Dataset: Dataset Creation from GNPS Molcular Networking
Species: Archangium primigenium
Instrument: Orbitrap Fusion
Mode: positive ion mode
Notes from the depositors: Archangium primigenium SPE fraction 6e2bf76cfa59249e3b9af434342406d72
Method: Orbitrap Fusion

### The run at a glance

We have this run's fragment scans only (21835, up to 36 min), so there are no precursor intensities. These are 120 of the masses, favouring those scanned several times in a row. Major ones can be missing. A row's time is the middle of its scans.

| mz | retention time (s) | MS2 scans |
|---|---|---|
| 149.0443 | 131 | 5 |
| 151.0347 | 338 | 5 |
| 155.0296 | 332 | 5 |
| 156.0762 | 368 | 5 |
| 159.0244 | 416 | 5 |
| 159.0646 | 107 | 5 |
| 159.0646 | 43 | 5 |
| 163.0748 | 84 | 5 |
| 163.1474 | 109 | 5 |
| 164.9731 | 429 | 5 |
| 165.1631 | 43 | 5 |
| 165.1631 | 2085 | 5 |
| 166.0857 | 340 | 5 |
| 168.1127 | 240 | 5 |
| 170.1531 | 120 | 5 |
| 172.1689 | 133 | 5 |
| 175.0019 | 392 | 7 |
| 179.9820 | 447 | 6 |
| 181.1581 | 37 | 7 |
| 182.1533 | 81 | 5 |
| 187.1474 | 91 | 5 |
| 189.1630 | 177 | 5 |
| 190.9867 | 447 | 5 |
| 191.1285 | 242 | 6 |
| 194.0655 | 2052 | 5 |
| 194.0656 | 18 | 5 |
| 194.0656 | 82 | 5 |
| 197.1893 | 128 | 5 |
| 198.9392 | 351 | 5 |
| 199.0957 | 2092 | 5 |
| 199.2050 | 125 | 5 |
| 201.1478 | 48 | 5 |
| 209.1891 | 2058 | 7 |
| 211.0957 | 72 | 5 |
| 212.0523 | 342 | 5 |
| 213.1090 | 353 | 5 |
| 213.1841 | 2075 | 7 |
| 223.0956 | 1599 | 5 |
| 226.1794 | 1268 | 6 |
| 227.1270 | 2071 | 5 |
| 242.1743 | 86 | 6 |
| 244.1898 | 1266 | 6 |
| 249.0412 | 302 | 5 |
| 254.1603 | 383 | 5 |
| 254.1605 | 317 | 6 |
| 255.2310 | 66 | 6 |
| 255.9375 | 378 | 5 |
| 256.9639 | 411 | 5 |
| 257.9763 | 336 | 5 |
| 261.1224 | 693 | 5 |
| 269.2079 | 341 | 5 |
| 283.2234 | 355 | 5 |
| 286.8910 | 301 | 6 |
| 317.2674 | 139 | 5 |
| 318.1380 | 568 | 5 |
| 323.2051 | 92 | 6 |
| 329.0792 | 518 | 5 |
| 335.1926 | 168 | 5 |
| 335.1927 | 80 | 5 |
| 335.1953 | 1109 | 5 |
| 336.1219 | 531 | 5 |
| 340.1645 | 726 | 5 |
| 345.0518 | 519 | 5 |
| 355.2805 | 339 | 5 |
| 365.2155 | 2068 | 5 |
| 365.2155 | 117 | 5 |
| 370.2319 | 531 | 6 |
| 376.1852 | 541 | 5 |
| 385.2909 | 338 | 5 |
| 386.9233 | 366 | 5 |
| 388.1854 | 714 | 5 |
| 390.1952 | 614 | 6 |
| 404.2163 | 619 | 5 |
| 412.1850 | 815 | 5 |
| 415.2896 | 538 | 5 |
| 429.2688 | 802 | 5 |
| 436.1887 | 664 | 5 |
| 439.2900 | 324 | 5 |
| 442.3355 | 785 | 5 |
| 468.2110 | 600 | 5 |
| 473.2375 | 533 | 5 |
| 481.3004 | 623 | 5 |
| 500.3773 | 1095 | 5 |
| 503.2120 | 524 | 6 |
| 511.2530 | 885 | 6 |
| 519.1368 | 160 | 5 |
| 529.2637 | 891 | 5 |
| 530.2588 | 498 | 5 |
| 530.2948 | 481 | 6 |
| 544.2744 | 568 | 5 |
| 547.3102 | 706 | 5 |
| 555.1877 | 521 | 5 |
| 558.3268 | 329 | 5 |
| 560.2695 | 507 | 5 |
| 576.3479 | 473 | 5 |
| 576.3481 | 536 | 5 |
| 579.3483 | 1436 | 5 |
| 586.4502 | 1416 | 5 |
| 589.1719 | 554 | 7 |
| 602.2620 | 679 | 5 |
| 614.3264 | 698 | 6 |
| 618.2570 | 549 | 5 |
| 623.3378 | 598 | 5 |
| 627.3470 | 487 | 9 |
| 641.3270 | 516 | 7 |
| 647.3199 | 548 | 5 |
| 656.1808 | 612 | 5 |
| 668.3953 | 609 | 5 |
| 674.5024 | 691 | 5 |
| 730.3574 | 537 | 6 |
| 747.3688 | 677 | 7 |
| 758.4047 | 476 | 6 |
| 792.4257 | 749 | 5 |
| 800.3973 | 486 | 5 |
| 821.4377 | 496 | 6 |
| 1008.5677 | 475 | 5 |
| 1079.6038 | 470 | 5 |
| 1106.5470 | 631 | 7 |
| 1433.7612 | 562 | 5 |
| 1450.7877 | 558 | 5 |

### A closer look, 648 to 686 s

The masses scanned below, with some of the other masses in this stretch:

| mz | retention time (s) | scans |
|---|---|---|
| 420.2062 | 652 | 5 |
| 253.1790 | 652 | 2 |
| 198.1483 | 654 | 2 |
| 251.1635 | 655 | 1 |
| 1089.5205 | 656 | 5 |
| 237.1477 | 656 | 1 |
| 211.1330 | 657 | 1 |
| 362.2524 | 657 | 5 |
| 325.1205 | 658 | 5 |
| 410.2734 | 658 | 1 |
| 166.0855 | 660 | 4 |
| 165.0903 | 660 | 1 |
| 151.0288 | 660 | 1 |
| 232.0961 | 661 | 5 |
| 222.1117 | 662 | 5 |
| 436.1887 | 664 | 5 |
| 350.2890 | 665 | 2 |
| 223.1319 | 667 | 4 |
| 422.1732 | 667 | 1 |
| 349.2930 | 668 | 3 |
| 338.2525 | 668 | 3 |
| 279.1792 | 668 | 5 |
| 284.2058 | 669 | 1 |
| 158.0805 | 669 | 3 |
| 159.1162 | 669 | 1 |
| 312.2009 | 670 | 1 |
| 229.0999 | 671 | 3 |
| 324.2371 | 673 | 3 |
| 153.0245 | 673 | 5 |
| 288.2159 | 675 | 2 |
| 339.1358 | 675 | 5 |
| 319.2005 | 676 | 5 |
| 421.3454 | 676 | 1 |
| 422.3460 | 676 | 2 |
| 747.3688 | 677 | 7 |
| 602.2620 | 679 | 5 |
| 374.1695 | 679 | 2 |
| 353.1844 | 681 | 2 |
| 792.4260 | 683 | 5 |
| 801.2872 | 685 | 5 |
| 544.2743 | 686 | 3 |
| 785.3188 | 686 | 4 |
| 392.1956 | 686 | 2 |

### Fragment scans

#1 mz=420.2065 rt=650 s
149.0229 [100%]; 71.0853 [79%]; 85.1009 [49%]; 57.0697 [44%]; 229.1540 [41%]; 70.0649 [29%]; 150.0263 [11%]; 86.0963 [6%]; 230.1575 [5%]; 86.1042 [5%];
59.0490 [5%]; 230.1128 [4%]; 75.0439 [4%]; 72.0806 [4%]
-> Small ions: 86.0963 C5H12N+, 85.1009 C6H13+, 71.0853 C5H11+, 70.0649 C4H8N+, 57.0697 C4H9+. Commonly read as 70.0649 (proline immonium), though other structures fit.

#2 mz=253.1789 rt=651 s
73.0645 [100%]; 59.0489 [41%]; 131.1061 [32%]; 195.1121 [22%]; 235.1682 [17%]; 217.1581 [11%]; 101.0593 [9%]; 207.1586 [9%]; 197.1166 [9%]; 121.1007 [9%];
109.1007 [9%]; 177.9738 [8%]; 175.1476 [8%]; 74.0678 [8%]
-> Composition C15H25O3+; not identified further. Confidence 1.00.
Peak assignments: m/z 235.1682 C15H23O2+ (loss of H2O); m/z 217.1581 C15H21O+ (loss of 2 H2O); m/z 197.1166 C11H17O3+ (loss of C4H8); m/z 175.1476 C13H19+ (loss of C2H6O3); m/z 131.1061 C7H15O2+; m/z 121.1007 C9H13+; m/z 109.1007 C8H13+; m/z 101.0593 C5H9O2+; m/z 73.0645 C4H9O+; m/z 59.0489 C3H7O+

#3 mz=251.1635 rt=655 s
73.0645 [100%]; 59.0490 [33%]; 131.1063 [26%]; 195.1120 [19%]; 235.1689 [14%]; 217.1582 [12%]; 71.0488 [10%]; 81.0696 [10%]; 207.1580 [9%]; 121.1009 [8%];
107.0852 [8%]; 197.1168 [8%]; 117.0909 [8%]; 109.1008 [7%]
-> Ion C15H23O3+, likely [M+H]+ of C15H22O3; structure open. Confidence 0.85.
Peak assignments: m/z 197.1168 C11H17O3+ (loss of C4H6); m/z 131.1063 C7H15O2+; m/z 121.1009 C9H13+; m/z 117.0909 C6H13O2+; m/z 109.1008 C8H13+; m/z 107.0852 C8H11+; m/z 81.0696 C6H9+; m/z 73.0645 C4H9O+; m/z 71.0488 C4H7O+; m/z 59.0490 C3H7O+

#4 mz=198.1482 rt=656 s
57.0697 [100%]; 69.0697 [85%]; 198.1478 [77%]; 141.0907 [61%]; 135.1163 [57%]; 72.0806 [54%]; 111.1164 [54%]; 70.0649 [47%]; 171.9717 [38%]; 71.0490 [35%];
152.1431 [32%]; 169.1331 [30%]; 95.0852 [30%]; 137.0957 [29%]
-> Composition C11H20NO2+; not identified further. Confidence 0.99.
Peak assignments: m/z 198.1478 C11H20NO2+ precursor; m/z 152.1431 C10H18N+ (loss of CH2O2); m/z 141.0907 C8H13O2+ (loss of C3H7N); m/z 137.0957 C9H13O+ (loss of C2H7NO); m/z 135.1163 C10H15+ (loss of CH5NO2); m/z 111.1164 C8H15+ (loss of C3H5NO2); m/z 95.0852 C7H11+; m/z 72.0806 C4H10N+; m/z 71.0490 C4H7O+; m/z 70.0649 C4H8N+; m/z 69.0697 C5H9+; m/z 57.0697 C4H9+

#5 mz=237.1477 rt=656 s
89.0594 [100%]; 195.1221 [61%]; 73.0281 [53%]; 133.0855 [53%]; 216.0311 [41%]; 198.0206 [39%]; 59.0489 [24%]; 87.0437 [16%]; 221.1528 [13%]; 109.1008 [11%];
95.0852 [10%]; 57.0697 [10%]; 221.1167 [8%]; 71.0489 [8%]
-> Ion C14H21O3+, likely [M+H]+ of C14H20O3; structure open. Confidence 0.89.
Peak assignments: m/z 221.1167 C13H17O3+ (loss of CH4); m/z 109.1008 C8H13+; m/z 95.0852 C7H11+; m/z 87.0437 C4H7O2+; m/z 73.0281 C3H5O2+; m/z 71.0489 C4H7O+; m/z 59.0489 C3H7O+; m/z 57.0697 C4H9+

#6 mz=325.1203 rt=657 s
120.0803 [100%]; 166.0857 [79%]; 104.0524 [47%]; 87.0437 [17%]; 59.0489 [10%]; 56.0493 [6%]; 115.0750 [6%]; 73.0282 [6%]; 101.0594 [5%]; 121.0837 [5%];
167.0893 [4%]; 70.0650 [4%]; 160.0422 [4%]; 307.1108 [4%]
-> [M+H]+ of C15H20N2O4S; probably N-formylmethionylphenylalanine, CSCCC(NC=O)C(=O)NC(Cc1ccccc1)C(=O)O or a near isomer. Confidence 0.73. Likely class: Carboxylic acids and derivatives.
Peak assignments: m/z 166.0857 C9H12NO2+; m/z 120.0803 C8H10N+; m/z 115.0750 C6H11O2+; m/z 104.0524 C4H10NS+; m/z 101.0594 C5H9O2+; m/z 87.0437 C4H7O2+; m/z 73.0282 C3H5O2+; m/z 70.0650 C4H8N+; m/z 59.0489 C3H7O+; m/z 56.0493 C3H6N+

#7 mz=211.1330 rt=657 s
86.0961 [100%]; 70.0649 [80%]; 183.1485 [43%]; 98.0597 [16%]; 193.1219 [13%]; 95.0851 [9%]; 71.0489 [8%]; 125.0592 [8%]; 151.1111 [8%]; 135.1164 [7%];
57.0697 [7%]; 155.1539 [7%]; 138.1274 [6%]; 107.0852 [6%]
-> Mass differences fit H2O to 193.1219. Small ions: 151.1111 C10H15O+, 138.1274 C9H16N+, 135.1164 C10H15+, 125.0592 C7H9O2+, 107.0852 C8H11+, 95.0851 C7H11+, 86.0961 C5H12N+, 71.0489 C4H7O+, 57.0697 C4H9+. Commonly read as 86.0961 (leucine or isoleucine immonium), though other structures fit.

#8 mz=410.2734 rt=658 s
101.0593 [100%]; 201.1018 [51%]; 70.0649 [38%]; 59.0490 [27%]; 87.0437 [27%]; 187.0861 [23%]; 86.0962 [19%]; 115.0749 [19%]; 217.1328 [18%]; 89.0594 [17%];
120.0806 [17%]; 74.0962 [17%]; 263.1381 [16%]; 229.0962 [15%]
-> Small ions: 120.0806 C8H10N+, 115.0749 C6H11O2+, 101.0593 C5H9O2+, 89.0594 C4H9O2+, 87.0437 C4H7O2+, 86.0962 C5H12N+, 74.0962 C4H12N+, 70.0649 C4H8N+, 59.0490 C3H7O+. Commonly read as 120.0806 (phenylalanine immonium), 89.0594 (polyethylene glycol unit), 86.0962 (leucine or isoleucine immonium), though other structures fit.

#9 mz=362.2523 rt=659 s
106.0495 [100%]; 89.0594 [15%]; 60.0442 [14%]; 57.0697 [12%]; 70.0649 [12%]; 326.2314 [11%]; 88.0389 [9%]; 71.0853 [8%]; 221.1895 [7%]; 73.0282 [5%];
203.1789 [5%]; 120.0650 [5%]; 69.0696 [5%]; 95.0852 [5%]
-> Ion C18H36NO6+, likely [M+H]+ of C18H35NO6; structure open. Confidence 0.99.
Peak assignments: m/z 326.2314 C18H32NO4+ (loss of 2 H2O); m/z 221.1895 C15H25O+; m/z 203.1789 C15H23+; m/z 120.0650 C4H10NO3+; m/z 106.0495 C3H8NO3+; m/z 95.0852 C7H11+; m/z 89.0594 C4H9O2+; m/z 88.0389 C3H6NO2+; m/z 73.0282 C3H5O2+; m/z 71.0853 C5H11+; m/z 70.0649 C4H8N+; m/z 69.0696 C5H9+; m/z 60.0442 C2H6NO+; m/z 57.0697 C4H9+

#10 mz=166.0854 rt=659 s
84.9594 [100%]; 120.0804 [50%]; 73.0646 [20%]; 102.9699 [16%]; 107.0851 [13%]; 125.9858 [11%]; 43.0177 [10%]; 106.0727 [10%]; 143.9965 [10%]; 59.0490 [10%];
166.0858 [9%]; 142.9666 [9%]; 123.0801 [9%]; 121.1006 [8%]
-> Ion formula probably C9H12NO2+. May be an in-source fragment. Much of the strong signal is not assigned to this ion.

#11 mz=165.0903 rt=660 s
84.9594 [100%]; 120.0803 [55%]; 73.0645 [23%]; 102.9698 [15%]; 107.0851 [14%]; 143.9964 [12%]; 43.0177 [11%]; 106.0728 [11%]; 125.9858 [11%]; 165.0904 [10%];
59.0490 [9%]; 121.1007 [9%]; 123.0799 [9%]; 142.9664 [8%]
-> Small ions: 123.0799 C8H11O+, 121.1007 C9H13+, 120.0803 C8H10N+, 107.0851 C8H11+, 73.0645 C4H9O+, 59.0490 C3H7O+, 43.0177 C2H3O+. Commonly read as 120.0803 (phenylalanine immonium), though other structures fit.

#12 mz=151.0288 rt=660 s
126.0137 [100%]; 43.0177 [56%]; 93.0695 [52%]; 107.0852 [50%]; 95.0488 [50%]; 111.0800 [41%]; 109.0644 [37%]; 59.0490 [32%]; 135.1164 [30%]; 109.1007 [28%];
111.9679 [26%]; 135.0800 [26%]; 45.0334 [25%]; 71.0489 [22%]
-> Small ions: 71.0489 C4H7O+.

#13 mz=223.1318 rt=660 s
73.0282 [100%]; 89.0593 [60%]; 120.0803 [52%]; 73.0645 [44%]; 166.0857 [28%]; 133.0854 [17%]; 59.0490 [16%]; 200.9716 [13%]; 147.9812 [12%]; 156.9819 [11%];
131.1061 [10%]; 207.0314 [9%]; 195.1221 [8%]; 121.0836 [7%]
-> Small ions: 166.0857 C9H12NO2+, 133.0854 C6H13O3+, 131.1061 C7H15O2+, 89.0593 C4H9O2+, 73.0645 C4H9O+, 73.0282 C3H5O2+, 59.0490 C3H7O+. Commonly read as 133.0854 (polyethylene glycol unit), 89.0593 (polyethylene glycol unit), though other structures fit.

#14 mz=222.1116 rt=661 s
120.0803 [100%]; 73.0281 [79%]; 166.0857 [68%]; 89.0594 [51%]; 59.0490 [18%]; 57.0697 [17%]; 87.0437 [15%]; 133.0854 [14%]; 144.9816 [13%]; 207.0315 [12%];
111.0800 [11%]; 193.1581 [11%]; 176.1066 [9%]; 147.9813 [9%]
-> [M+H]+ of C12H15NO3; probably 3-phenyl-2-(propanoylamino)propanoic acid, CCC(=O)NC(Cc1ccccc1)C(=O)O or a near isomer. Confidence 0.76.
Candidates for C12H15NO3 [M+H]+, with the chance of each: 3-phenyl-2-(propanoylamino)propanoic acid, CCC(=O)NC(Cc1ccccc1)C(=O)O, p=0.16; other, p=0.84
Peak assignments: m/z 176.1066 C11H14NO+ (loss of CH2O2); m/z 166.0857 C9H12NO2+ (loss of C3H4O); m/z 120.0803 C8H10N+; m/z 111.0800 C7H11O+; m/z 87.0437 C4H7O2+; m/z 73.0281 C3H5O2+; m/z 59.0490 C3H7O+; m/z 57.0697 C4H9+

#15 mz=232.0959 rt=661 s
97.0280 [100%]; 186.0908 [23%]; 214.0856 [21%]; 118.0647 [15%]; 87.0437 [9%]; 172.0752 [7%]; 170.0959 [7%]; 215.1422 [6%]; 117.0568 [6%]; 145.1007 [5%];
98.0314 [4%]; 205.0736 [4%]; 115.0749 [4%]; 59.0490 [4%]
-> Ion C13H14NO3+, likely [M+H]+ of C13H13NO3; structure open. Confidence 0.93.
Peak assignments: m/z 214.0856 C13H12NO2+ (loss of H2O); m/z 186.0908 C12H12NO+ (loss of CH2O2); m/z 172.0752 C11H10NO+ (loss of C2H4O2); m/z 170.0959 C12H12N+ (loss of CH2O3); m/z 145.1007 C11H13+ (loss of C2HNO3); m/z 118.0647 C8H8N+; m/z 97.0280 C5H5O2+; m/z 87.0437 C4H7O2+

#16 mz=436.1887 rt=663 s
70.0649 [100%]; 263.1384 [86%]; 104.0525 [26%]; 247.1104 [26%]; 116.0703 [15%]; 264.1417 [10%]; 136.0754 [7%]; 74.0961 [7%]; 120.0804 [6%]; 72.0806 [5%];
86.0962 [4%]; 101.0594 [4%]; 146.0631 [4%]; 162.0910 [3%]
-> Ion C21H30N3O5S+, likely [M+H]+ of C21H29N3O5S; structure open. Confidence 1.00. Likely class: Carboxylic acids and derivatives.
Candidates for C21H29N3O5S [M+H]+, with the chance of each: CSCCC(NC(C)=O)C(=O)N1CCCC1C(=O)NC(Cc1ccccc1)C(=O)O (in silico), p=0.17; other, p=0.83
Peak assignments: m/z 263.1384 C14H19N2O3+; m/z 136.0754 C8H10NO+; m/z 120.0804 C8H10N+; m/z 116.0703 C5H10NO2+; m/z 104.0525 C4H10NS+; m/z 101.0594 C5H9O2+; m/z 86.0962 C5H12N+; m/z 74.0961 C4H12N+; m/z 72.0806 C4H10N+; m/z 70.0649 C4H8N+

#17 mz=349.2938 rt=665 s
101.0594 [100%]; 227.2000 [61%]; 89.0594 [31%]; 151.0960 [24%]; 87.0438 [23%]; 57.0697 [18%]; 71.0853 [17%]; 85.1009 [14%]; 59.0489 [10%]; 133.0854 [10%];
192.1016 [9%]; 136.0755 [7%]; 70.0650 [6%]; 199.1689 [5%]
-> Tentatively 2-[2-[2-(2-undecoxyethoxy)ethoxy]ethoxy]ethanol, CCCCCCCCCCCOCCOCCOCCOCCO or a related isomer (C19H40O5, [M+H]+). Confidence 0.51.
Candidates for C19H40O5 [M+H]+, with the chance of each: 2-[2-[2-(2-undecoxyethoxy)ethoxy]ethoxy]ethanol, CCCCCCCCCCCOCCOCCOCCOCCO, p=0.40; 2-[2-[2-[2-(3-methyldecoxy)ethoxy]ethoxy]ethoxy]ethanol, CCCCCCCC(C)CCOCCOCCOCCOCCO, p=0.04; 2-[2-[2-[2-(2-methyldecoxy)ethoxy]ethoxy]ethoxy]ethanol, CCCCCCCCC(C)COCCOCCOCCOCCO, p=0.04; other, p=0.52
Peak assignments: m/z 151.0960 C6H15O4+; m/z 101.0594 C5H9O2+; m/z 87.0438 C4H7O2+; m/z 85.1009 C6H13+; m/z 71.0853 C5H11+; m/z 59.0489 C3H7O+; m/z 57.0697 C4H9+

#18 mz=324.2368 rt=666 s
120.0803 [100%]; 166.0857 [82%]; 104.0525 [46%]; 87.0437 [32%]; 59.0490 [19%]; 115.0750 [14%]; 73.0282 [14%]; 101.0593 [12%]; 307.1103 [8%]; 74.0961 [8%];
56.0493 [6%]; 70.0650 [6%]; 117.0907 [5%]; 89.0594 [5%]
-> Composition C15H34NO6+; not identified further. A better scan would help confirm this. Confidence 0.96.
Peak assignments: m/z 166.0857 C9H12NO2+; m/z 117.0907 C6H13O2+; m/z 115.0750 C6H11O2+; m/z 101.0593 C5H9O2+; m/z 89.0594 C4H9O2+; m/z 87.0437 C4H7O2+; m/z 73.0282 C3H5O2+; m/z 59.0490 C3H7O+

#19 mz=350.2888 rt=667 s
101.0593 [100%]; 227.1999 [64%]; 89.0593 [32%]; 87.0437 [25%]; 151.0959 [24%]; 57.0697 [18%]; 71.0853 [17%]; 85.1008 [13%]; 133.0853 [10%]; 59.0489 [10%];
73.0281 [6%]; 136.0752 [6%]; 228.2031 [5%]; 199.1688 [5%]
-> Ion C18H40NO5+, likely [M+NH4]+ of C18H36O5; structure open. Confidence 0.91.
Candidates for C18H36O5 [M+NH4]+, with the chance of each: 2-[2-(2-hydroxyethoxy)ethoxy]ethyl dodecanoate, CCCCCCCCCCCC(=O)OCCOCCOCCO, p=0.23; other, p=0.77
Peak assignments: m/z 151.0959 C6H15O4+; m/z 101.0593 C5H9O2+; m/z 87.0437 C4H7O2+; m/z 85.1008 C6H13+; m/z 73.0281 C3H5O2+; m/z 71.0853 C5H11+; m/z 59.0489 C3H7O+; m/z 57.0697 C4H9+

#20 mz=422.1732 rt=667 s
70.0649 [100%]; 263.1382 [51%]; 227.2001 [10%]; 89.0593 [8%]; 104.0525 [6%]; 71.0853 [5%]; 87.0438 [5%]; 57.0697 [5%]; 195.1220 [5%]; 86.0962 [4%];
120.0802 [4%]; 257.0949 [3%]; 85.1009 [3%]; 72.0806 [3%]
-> Ion C20H28N3O5S+, likely [M+H]+ of C20H27N3O5S; structure open. Confidence 0.79.
Candidates for C20H27N3O5S [M+H]+, with the chance of each: CSCCC(NC=O)C(=O)N1CCCC1C(=O)NC(Cc1ccccc1)C(=O)O (in silico), p=0.11; CSCCC(NC=O)C(=O)NC(Cc1ccccc1)C(=O)N1CCCC1C(=O)O (in silico), p=0.04; other, p=0.85
Peak assignments: m/z 263.1382 C14H19N2O3+; m/z 195.1220 C8H19O5+; m/z 120.0802 C8H10N+; m/z 104.0525 C4H10NS+; m/z 87.0438 C4H7O2+; m/z 86.0962 C5H12N+; m/z 71.0853 C5H11+; m/z 70.0649 C4H8N+; m/z 57.0697 C4H9+

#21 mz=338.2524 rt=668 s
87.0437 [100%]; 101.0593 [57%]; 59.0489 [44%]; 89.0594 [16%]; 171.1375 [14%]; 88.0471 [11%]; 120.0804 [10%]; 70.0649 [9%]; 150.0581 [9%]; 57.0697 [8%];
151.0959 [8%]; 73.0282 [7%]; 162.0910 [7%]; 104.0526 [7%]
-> Ion C16H36NO6+, likely [M+NH4]+ of C16H32O6; structure open. Confidence 0.89.
Peak assignments: m/z 171.1375 C10H19O2+; m/z 162.0910 C10H12NO+; m/z 151.0959 C6H15O4+; m/z 101.0593 C5H9O2+; m/z 89.0594 C4H9O2+; m/z 87.0437 C4H7O2+; m/z 73.0282 C3H5O2+; m/z 59.0489 C3H7O+; m/z 57.0697 C4H9+

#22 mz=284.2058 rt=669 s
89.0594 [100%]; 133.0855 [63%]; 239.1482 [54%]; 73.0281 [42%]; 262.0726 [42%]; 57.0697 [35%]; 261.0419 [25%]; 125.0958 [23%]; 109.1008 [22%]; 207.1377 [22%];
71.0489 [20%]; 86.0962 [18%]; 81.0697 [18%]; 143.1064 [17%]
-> Ion formula probably C12H30NO6+. This spectrum alone may not be enough to confirm it. Confidence 0.75.
Candidates for C12H26O6 [M+NH4]+, with the chance of each: 3,6,9,12,15-Pentaoxaheptadecan-1-ol, CCOCCOCCOCCOCCOCCO, p=0.34; other, p=0.66
Peak assignments: m/z 239.1482 C10H23O6+ (loss of C2H7N); m/z 143.1064 C8H15O2+; m/z 133.0855 C6H13O3+; m/z 125.0958 C8H13O+; m/z 109.1008 C8H13+; m/z 89.0594 C4H9O2+; m/z 81.0697 C6H9+; m/z 73.0281 C3H5O2+; m/z 71.0489 C4H7O+; m/z 57.0697 C4H9+

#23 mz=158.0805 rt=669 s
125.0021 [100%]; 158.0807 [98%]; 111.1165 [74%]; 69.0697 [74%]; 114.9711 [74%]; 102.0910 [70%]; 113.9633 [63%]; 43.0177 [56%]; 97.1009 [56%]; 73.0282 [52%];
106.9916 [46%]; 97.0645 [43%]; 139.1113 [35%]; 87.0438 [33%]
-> Ion formula probably C7H12NO3+. This spectrum alone may not be enough to confirm it.

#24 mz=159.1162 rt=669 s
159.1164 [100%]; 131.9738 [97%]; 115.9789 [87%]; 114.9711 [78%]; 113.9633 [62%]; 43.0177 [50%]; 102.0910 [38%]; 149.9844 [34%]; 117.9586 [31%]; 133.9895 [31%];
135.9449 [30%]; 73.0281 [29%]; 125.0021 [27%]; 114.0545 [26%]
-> Ion formula probably C12H15+. May be an in-source fragment. Much of the strong signal is not assigned to this ion.

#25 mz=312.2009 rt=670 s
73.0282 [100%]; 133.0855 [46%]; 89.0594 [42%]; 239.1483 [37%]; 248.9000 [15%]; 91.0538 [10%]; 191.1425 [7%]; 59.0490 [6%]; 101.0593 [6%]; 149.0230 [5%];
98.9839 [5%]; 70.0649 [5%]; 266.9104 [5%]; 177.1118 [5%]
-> Ion C13H30NO7+, likely [M+NH4]+ of C13H26O7; structure open. Confidence 0.95.
Peak assignments: m/z 239.1483 C10H23O6+ (loss of C3H7NO); m/z 177.1118 C8H17O4+; m/z 133.0855 C6H13O3+; m/z 101.0593 C5H9O2+; m/z 91.0538 C7H7+; m/z 89.0594 C4H9O2+; m/z 73.0282 C3H5O2+; m/z 59.0490 C3H7O+

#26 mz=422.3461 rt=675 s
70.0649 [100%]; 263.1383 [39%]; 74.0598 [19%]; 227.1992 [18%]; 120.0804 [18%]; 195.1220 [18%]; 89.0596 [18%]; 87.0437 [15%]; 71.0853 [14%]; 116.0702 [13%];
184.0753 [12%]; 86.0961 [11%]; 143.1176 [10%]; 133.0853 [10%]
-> Ion formula probably C22H48NO6+. This spectrum alone may not be enough to confirm it. Confidence 0.69.
Peak assignments: m/z 227.1992 C14H27O2+; m/z 195.1220 C8H19O5+; m/z 87.0437 C4H7O2+; m/z 71.0853 C5H11+

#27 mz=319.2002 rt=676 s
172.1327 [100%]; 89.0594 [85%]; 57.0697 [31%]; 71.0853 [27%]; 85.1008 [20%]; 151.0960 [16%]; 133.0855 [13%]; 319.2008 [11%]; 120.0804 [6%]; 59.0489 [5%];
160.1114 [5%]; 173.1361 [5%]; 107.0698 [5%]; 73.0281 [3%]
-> Ion C18H27N2O3+, likely [M+H]+ of C18H26N2O3; structure open. Confidence 0.83.
Peak assignments: m/z 319.2008 C18H27N2O3+ precursor; m/z 172.1327 C9H18NO2+; m/z 160.1114 C11H14N+; m/z 120.0804 C8H10N+; m/z 107.0698 C4H11O3+; m/z 85.1008 C6H13+; m/z 71.0853 C5H11+; m/z 59.0489 C3H7O+; m/z 57.0697 C4H9+

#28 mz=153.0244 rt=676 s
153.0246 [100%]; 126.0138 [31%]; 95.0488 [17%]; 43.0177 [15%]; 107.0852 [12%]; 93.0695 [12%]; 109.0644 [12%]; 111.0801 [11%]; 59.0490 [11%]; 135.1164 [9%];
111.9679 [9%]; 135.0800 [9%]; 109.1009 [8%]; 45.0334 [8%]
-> Mass differences fit HCN to 126.0138.

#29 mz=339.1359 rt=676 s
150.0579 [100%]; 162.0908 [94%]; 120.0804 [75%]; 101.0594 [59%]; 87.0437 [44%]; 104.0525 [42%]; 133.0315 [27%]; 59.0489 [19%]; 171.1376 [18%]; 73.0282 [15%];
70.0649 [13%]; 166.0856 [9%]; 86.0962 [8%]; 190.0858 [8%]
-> Ion C16H23N2O4S+, likely [M+H]+ of C16H22N2O4S; structure open. Confidence 1.00.
Peak assignments: m/z 190.0858 C11H12NO2+; m/z 171.1376 C10H19O2+; m/z 166.0856 C9H12NO2+; m/z 162.0908 C10H12NO+; m/z 150.0579 C5H12NO2S+; m/z 133.0315 C5H9O2S+; m/z 120.0804 C8H10N+; m/z 104.0525 C4H10NS+; m/z 101.0594 C5H9O2+; m/z 87.0437 C4H7O2+; m/z 86.0962 C5H12N+; m/z 73.0282 C3H5O2+; m/z 70.0649 C4H8N+; m/z 59.0489 C3H7O+

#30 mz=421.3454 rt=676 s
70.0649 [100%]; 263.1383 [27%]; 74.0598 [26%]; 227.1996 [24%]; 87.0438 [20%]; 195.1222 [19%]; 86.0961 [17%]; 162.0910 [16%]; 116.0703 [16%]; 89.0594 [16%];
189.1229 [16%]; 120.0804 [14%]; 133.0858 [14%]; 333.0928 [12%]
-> Small ions: 133.0858 C6H13O3+, 120.0804 C8H10N+, 116.0703 C5H10NO2+, 89.0594 C4H9O2+, 87.0438 C4H7O2+, 86.0961 C5H12N+, 74.0598 C3H8NO+, 70.0649 C4H8N+. Commonly read as 89.0594 (polyethylene glycol unit), 70.0649 (proline immonium), though other structures fit.

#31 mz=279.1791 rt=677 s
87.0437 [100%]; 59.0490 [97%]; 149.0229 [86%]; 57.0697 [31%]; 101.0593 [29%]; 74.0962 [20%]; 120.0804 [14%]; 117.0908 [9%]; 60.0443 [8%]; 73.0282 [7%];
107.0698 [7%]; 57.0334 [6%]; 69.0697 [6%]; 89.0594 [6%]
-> Small ions: 117.0908 C6H13O2+, 107.0698 C4H11O3+, 101.0593 C5H9O2+, 89.0594 C4H9O2+, 87.0437 C4H7O2+, 74.0962 C4H12N+, 73.0282 C3H5O2+, 69.0697 C5H9+, 60.0443 C2H6NO+, 59.0490 C3H7O+, 57.0697 C4H9+, 57.0334 C3H5O+.

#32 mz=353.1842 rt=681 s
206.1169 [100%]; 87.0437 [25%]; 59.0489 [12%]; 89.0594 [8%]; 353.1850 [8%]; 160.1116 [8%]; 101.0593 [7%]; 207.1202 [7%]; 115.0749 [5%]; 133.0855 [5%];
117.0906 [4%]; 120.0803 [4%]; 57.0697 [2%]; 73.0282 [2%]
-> Ion C21H25N2O3+, likely [M+H]+ of C21H24N2O3; structure open. Confidence 0.97. Likely class: Carboxylic acids and derivatives.
Peak assignments: m/z 353.1850 C21H25N2O3+ precursor; m/z 206.1169 C12H16NO2+; m/z 160.1116 C11H14N+; m/z 117.0906 C6H13O2+; m/z 115.0749 C6H11O2+; m/z 101.0593 C5H9O2+; m/z 87.0437 C4H7O2+; m/z 59.0489 C3H7O+

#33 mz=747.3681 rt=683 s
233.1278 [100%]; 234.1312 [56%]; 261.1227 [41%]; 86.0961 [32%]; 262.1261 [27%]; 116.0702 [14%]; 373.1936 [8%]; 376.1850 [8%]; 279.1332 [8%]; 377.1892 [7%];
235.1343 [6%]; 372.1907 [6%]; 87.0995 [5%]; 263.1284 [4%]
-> Ion C39H51N6O9+, likely [M+H]+ of C39H50N6O9; structure open. Confidence 0.83.
Peak assignments: m/z 377.1892 C28H25O+; m/z 376.1850 C19H26N3O5+; m/z 373.1936 C29H25+; m/z 372.1907 C20H26N3O4+; m/z 279.1332 C14H19N2O4+; m/z 261.1227 C14H17N2O3+; m/z 233.1278 C13H17N2O2+; m/z 116.0702 C5H10NO2+; m/z 86.0961 C5H12N+

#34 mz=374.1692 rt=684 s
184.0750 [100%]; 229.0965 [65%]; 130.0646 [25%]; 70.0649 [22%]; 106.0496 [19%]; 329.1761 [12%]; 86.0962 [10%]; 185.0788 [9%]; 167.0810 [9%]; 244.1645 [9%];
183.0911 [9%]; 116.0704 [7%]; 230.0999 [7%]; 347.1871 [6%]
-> Tentative formulas, best first: C19H24N3O5+, score 0.84. The first would be C19H23N3O5 as [M+H]+. Assuming C19H24N3O5+: assigned product ions: 229.0965 C13H13N2O2+, 184.0750 C12H10NO+, 183.0911 C12H11N2+, 167.0810 C8H11N2O2+, 130.0646 C9H8N+, 116.0704 C5H10NO2+, 106.0496 C3H8NO3+, 86.0962 C5H12N+, 70.0649 C4H8N+.

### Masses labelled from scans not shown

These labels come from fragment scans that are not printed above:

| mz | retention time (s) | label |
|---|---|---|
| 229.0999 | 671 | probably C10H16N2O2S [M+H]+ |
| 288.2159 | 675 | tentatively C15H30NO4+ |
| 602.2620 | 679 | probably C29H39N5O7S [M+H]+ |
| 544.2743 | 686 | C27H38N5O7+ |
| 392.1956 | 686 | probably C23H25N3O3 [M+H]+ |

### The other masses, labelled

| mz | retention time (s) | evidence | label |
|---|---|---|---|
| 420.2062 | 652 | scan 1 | no label |
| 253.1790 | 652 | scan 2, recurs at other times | C15H25O3+ (perhaps background, or a peak's tail) |
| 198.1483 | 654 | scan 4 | C11H20NO2+ |
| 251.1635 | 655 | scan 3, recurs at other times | probably C15H22O3 [M+H]+ (perhaps background, or a peak's tail) |
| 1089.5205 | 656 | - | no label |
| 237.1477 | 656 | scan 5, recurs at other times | probably C14H20O3 [M+H]+ (perhaps background, or a peak's tail) |
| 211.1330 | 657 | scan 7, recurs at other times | no label (perhaps background, or a peak's tail) |
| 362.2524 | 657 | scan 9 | probably C18H35NO6 [M+H]+ |
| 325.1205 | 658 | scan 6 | likely N-formylmethionylphenylalanine or an isomer, C15H20N2O4S [M+H]+ |
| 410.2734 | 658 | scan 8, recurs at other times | no label (perhaps background, or a peak's tail) |
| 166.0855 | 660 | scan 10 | tentatively C9H12NO2+ (the spectrum may be mixed) |
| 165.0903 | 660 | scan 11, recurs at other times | no label (perhaps background, or a peak's tail) |
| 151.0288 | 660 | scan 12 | no label |
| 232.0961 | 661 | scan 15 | probably C13H13NO3 [M+H]+ |
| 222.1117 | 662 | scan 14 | likely 3-phenyl-2-(propanoylamino)propanoic acid or an isomer, C12H15NO3 [M+H]+ |
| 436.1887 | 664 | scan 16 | probably C21H29N3O5S [M+H]+ |
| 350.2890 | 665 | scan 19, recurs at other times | probably C18H36O5 [M+NH4]+ (perhaps background, or a peak's tail) |
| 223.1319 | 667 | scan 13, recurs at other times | no label (perhaps background, or a peak's tail) |
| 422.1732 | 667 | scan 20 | probably C20H27N3O5S [M+H]+ |
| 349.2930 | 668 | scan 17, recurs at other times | tentatively 2-[2-[2-(2-undecoxyethoxy)ethoxy]ethoxy]ethanol or an isomer, C19H40O5 [M+H]+, usually a lab contaminant (perhaps background, or a peak's tail) |
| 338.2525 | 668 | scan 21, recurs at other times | probably C16H32O6 [M+NH4]+ (perhaps background, or a peak's tail) |
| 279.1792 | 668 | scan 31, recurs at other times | no label (perhaps background, or a peak's tail) |
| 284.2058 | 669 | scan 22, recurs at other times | tentatively C12H30NO6+ (perhaps background, or a peak's tail) |
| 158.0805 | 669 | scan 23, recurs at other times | tentatively C7H12NO3+ (perhaps background, or a peak's tail) |
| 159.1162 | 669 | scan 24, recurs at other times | tentatively C12H15+ (the spectrum may be mixed) (perhaps background, or a peak's tail) |
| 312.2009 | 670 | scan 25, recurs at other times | probably C13H26O7 [M+NH4]+ (perhaps background, or a peak's tail) |
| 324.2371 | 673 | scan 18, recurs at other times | probably C15H34NO6+ (perhaps background, or a peak's tail) |
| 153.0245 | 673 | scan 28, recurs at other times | no label (perhaps background, or a peak's tail) |
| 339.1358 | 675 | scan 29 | probably C16H22N2O4S [M+H]+ |
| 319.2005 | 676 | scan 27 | probably C18H26N2O3 [M+H]+ |
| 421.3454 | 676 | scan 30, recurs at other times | no label (perhaps background, or a peak's tail) |
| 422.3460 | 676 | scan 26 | tentatively C22H48NO6+ |
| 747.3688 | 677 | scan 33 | probably C39H50N6O9 [M+H]+ |
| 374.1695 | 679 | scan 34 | no label |
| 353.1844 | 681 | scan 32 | probably C21H24N2O3 [M+H]+ |
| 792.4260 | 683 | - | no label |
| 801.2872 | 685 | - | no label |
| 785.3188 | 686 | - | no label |